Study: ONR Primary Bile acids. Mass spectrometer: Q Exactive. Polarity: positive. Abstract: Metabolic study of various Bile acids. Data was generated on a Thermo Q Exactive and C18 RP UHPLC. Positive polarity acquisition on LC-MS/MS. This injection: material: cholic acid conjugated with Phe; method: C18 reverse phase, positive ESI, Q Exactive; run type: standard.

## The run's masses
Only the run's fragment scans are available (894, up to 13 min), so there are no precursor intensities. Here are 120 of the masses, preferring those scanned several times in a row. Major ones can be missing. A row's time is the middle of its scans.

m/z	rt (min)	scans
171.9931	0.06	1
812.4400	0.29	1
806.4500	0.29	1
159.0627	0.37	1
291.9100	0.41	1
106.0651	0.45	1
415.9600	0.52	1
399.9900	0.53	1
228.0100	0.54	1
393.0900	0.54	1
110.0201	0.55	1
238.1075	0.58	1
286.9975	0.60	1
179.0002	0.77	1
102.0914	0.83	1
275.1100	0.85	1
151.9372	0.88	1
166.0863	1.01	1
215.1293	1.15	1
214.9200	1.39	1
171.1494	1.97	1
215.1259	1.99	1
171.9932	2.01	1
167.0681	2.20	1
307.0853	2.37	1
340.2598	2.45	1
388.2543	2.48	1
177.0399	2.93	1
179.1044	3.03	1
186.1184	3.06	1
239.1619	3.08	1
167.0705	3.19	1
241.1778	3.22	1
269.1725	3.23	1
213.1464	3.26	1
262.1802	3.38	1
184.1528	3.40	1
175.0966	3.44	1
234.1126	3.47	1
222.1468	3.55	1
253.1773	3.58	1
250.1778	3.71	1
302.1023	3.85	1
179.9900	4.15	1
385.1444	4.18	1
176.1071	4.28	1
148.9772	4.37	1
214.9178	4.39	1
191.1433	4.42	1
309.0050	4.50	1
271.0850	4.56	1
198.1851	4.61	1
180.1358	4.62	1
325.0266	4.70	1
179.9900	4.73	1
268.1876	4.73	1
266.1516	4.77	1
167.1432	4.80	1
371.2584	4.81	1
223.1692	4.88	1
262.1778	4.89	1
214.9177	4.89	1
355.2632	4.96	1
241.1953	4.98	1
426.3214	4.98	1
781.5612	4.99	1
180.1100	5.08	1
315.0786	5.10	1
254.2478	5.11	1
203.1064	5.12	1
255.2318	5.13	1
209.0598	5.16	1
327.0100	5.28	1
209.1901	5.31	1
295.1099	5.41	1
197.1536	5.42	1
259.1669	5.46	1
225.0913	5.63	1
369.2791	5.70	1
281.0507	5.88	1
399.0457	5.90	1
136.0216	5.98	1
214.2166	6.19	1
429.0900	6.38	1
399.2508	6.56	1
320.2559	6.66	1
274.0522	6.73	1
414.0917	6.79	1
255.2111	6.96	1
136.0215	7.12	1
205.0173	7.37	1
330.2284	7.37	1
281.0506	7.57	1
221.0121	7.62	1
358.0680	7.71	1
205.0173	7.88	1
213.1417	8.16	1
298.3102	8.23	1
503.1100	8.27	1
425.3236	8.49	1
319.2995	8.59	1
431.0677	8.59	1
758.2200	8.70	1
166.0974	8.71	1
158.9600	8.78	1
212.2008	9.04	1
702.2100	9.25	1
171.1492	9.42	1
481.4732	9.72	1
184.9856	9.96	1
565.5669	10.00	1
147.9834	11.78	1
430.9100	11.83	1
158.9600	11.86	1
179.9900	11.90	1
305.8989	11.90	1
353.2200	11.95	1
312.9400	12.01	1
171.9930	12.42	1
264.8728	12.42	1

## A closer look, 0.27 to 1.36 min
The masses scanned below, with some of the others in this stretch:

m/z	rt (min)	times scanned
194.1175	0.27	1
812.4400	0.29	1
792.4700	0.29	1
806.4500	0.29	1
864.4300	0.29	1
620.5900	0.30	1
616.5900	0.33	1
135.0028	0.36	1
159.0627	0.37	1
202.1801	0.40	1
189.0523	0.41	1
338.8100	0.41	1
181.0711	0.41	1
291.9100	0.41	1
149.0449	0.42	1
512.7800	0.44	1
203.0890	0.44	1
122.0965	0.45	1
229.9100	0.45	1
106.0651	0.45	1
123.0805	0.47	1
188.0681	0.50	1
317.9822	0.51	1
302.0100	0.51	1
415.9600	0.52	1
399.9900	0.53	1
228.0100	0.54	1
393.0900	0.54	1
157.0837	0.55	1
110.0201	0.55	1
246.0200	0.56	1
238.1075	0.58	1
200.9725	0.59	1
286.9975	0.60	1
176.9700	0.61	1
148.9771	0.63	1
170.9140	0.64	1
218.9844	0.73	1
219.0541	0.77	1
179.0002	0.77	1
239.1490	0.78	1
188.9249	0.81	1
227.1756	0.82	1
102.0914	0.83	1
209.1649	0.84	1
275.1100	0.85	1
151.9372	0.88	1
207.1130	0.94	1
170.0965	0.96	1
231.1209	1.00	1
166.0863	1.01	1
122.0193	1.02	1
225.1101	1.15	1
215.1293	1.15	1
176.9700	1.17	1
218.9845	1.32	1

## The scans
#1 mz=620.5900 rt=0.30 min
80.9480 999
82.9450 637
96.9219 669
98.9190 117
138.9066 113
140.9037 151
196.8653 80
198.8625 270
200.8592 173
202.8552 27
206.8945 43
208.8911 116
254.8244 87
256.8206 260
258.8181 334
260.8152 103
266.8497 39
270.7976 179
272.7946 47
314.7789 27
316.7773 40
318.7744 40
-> Reads as inorganic or metal-containing ion. Estimated probability 0.65.

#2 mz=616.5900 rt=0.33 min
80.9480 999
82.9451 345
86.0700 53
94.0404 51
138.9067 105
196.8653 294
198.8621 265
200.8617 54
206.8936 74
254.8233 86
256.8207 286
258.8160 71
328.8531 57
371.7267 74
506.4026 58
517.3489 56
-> Reads as inorganic or metal-containing ion. Estimated probability 0.65.

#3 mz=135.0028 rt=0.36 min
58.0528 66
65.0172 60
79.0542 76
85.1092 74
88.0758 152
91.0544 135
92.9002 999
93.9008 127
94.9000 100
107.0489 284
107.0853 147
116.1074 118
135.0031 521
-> Reads as inorganic or metal-containing ion. A better scan would help confirm this. Estimated probability 0.76.

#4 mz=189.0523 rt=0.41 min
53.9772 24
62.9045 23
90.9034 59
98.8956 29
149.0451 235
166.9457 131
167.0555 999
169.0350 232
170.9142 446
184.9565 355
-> Reads as siloxane background ion. Estimated probability 0.95.

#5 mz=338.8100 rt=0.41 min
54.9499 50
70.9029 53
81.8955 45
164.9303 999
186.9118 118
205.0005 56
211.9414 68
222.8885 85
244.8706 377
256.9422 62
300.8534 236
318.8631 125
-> Reads as inorganic or metal-containing ion. Estimated probability 0.80.

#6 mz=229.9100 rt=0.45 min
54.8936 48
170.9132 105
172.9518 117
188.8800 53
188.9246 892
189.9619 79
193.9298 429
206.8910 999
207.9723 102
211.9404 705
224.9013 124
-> Reads as inorganic or metal-containing ion. Estimated probability 0.80.

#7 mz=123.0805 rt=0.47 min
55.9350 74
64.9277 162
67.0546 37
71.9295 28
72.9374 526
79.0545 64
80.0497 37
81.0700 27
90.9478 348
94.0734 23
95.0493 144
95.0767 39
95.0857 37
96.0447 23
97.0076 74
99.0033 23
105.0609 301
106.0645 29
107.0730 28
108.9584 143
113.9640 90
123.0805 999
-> Ion C8H11O+, likely [M+H]+ of C8H10O; structure open.

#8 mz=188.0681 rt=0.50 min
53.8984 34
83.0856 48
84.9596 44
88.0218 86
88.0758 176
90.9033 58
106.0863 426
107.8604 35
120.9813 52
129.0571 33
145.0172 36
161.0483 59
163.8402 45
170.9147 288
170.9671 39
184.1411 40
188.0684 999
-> No confident match or formula.

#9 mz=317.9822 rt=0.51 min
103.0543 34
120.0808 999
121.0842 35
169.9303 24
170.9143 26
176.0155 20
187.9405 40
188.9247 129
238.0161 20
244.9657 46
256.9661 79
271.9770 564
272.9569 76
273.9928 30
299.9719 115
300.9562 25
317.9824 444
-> Reads as inorganic or metal-containing ion. A better scan would help confirm this. Estimated probability 0.78.

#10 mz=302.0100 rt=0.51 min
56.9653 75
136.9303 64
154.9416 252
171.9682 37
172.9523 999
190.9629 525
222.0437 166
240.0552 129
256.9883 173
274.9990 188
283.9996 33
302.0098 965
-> Reads as metal adduct ion. Estimated probability 0.56.

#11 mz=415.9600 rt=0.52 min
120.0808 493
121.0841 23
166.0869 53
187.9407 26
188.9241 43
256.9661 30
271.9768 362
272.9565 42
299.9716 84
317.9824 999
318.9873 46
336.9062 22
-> Reads as inorganic or metal-containing ion. Estimated probability 0.80.

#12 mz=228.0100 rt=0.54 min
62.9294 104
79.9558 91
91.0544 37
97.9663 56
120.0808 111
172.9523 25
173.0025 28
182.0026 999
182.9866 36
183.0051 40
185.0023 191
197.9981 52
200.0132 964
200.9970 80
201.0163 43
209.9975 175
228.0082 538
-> Best ion formula, uncertain: C7H3F5NO2+. Estimated probability 0.79.
Assigned peaks: 228.0082: precursor; 209.9975: C7HF5NO+ (H2O lost); 200.9970: C6H2F5O2+ (HCN lost); 200.0132: C6H3F5NO+ (CO lost); 197.9981: C6HF5NO+ (CH2O lost); 185.0023: C6H2F5O+ (HNCO lost); 182.0026: C6HF5N+ (CH2O2 lost)

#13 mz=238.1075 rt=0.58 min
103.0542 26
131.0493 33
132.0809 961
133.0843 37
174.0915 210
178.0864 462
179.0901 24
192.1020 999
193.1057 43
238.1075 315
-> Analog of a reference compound (O=C(O)CC(NC(Cc1ccccc1)C(=O)O)C(=O)O); mass difference -43.9898, -CO2. Likely C12H15NO4, observed as [M+H]+. Probably a carboxyl group missing; the site is not known. Treat the relationship as a lead only.
Assigned peaks: 238.1075: precursor; 192.1020: C11H14NO2+ (CH2O2 lost); 178.0864: C10H12NO2+ (C2H4O2 lost); 174.0915: C11H12NO+ (CH2O2 + H2O lost); 132.0809: C9H10N+ (C3H6O4 lost); 131.0493: C9H7O+ (C3H9NO3 lost); 103.0542: C8H7+ (C4H9NO4 lost)

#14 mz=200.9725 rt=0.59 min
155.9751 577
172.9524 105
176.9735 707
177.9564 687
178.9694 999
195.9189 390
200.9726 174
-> Reads as inorganic or metal-containing ion. Estimated probability 0.65.

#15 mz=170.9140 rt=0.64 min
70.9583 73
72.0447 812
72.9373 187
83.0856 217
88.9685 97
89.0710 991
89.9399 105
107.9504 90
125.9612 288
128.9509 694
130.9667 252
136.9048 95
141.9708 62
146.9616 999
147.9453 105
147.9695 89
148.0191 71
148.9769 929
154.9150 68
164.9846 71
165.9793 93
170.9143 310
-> Reads as inorganic or metal-containing ion. Estimated probability 0.80.

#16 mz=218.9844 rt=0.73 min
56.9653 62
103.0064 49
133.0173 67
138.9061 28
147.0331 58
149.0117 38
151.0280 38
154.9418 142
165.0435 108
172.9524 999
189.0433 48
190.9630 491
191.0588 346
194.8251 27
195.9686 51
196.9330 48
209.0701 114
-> Reads as inorganic or metal-containing ion. Estimated probability 0.80.

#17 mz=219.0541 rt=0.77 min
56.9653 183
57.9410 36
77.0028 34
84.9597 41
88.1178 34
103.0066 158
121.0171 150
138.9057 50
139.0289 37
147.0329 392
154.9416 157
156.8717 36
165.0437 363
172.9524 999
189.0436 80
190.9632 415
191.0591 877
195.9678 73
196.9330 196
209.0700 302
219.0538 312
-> Reads as calcium adduct ion (CaC8H14NO2Na+). Estimated probability 0.56.

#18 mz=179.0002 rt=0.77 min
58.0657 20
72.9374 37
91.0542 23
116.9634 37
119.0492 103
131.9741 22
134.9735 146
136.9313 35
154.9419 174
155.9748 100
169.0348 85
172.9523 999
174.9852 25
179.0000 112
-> Reads as inorganic or metal-containing ion. Estimated probability 0.65.

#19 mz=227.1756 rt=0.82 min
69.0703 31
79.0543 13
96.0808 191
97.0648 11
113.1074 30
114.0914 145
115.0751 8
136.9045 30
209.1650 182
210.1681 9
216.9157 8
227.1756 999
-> Ion formula C12H23N2O2+; adduct and structure open. Estimated probability 0.99.
Assigned peaks: 227.1756: precursor; 209.1650: C12H21N2O+ (H2O lost); 115.0751: C6H11O2+ (C6H12N2 lost); 114.0914: C6H12NO+ (C6H11NO lost); 113.1074: C6H13N2+ (C6H10O2 lost); 97.0648: C6H9O+ (C6H14N2O lost); 96.0808: C6H10N+ (C6H13NO2 lost); 79.0543: C6H7+ (C6H16N2O2 lost); 69.0703: C5H9+ (C7H14N2O2 lost)

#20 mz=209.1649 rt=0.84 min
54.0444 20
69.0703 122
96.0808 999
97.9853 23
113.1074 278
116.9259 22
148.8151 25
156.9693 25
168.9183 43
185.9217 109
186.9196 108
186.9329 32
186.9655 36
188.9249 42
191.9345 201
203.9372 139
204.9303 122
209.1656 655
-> Ion formula C12H21N2O+; adduct and structure open. This ion alone may not settle the call. Estimated probability 0.97.
Assigned peaks: 209.1656: precursor; 113.1074: C6H13N2+ (C6H8O lost); 96.0808: C6H10N+ (C6H11NO lost); 69.0703: C5H9+ (C7H12N2O lost)

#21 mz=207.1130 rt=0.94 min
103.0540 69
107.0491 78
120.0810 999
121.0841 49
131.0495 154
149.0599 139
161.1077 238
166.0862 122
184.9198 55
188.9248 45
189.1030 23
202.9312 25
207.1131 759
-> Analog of N-acetylphenylalanine (CC(=O)NC(Cc1ccccc1)C(=O)O); mass difference -0.9840, +HN -O. Ion C11H15N2O2+, neutral C11H14N2O2. The link is tentative.
Assigned peaks: 207.1131: precursor; 189.1030: C11H13N2O+ (H2O lost); 166.0862: C9H12NO2+ (C2H3N lost); 161.1077: C10H13N2+ (CH2O2 lost); 149.0599: C9H9O2+ (C2H6N2 lost); 131.0495: C9H7O+ (C2H8N2O lost); 120.0810: C8H10N+ (C3H5NO2 lost); 107.0491: C7H7O+ (C4H8N2O lost); 103.0540: C8H7+ (C3H8N2O2 lost)

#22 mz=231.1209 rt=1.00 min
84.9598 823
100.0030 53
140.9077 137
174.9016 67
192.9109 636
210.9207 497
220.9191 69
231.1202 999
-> Reads as inorganic or metal-containing ion. Estimated probability 0.80.

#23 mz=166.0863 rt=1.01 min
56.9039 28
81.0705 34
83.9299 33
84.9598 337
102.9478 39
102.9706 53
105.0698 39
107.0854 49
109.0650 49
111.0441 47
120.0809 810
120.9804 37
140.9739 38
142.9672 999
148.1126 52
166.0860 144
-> Ion formula C9H12NO2+; adduct and structure open. Much of the strong signal is not assigned to this ion.

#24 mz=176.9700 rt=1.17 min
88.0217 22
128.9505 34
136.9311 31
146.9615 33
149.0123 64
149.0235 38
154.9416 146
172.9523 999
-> Reads as inorganic or metal-containing ion. Estimated probability 0.80.

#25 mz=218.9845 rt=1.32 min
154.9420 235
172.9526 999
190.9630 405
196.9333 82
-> Reads as inorganic or metal-containing ion. Estimated probability 0.80.

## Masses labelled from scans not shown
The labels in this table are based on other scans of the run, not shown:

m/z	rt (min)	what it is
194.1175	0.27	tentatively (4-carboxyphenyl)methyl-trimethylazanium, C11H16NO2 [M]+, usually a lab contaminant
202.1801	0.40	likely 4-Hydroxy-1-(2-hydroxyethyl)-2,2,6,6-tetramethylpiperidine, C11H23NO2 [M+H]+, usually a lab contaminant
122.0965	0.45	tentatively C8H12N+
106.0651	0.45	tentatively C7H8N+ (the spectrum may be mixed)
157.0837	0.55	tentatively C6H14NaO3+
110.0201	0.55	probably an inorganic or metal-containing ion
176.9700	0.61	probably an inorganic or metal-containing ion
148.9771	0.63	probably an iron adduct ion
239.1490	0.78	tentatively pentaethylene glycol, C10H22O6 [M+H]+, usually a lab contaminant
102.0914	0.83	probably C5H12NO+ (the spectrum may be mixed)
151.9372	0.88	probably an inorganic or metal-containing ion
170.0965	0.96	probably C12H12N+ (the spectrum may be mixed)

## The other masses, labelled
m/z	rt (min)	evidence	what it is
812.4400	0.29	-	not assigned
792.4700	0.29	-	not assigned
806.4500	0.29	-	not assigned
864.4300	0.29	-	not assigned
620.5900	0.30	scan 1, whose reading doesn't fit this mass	not assigned
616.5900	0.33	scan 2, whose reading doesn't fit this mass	not assigned
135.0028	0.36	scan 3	probably an inorganic or metal-containing ion
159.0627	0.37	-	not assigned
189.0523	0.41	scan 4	probably a siloxane background ion
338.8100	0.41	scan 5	probably an inorganic or metal-containing ion
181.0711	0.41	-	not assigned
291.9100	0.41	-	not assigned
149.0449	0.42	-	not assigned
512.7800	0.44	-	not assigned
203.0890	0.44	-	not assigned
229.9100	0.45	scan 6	probably an inorganic or metal-containing ion
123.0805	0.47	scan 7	probably C8H10O [M+H]+
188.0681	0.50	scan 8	not assigned
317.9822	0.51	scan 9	probably an inorganic or metal-containing ion
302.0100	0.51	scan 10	probably a metal adduct ion
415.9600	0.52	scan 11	probably an inorganic or metal-containing ion
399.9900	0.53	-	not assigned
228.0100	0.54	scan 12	tentatively C7H3F5NO2+
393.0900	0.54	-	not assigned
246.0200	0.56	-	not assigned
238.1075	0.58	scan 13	probably C12H15NO4 [M+H]+
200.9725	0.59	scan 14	probably an inorganic or metal-containing ion
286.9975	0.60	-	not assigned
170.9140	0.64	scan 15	probably an inorganic or metal-containing ion
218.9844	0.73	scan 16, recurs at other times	probably an inorganic or metal-containing ion (perhaps background, or a peak's tail)
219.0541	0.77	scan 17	probably a calcium adduct ion
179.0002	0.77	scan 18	probably an inorganic or metal-containing ion
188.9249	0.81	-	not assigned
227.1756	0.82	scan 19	C12H23N2O2+
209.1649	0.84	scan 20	probably C12H21N2O+
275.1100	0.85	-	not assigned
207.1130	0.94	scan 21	C11H15N2O2+
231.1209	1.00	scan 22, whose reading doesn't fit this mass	not assigned
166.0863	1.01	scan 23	probably C9H12NO2+ (the spectrum may be mixed)
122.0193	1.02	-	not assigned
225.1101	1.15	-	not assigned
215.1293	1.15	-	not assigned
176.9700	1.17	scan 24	probably an inorganic or metal-containing ion
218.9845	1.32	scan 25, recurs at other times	probably an inorganic or metal-containing ion (perhaps background, or a peak's tail)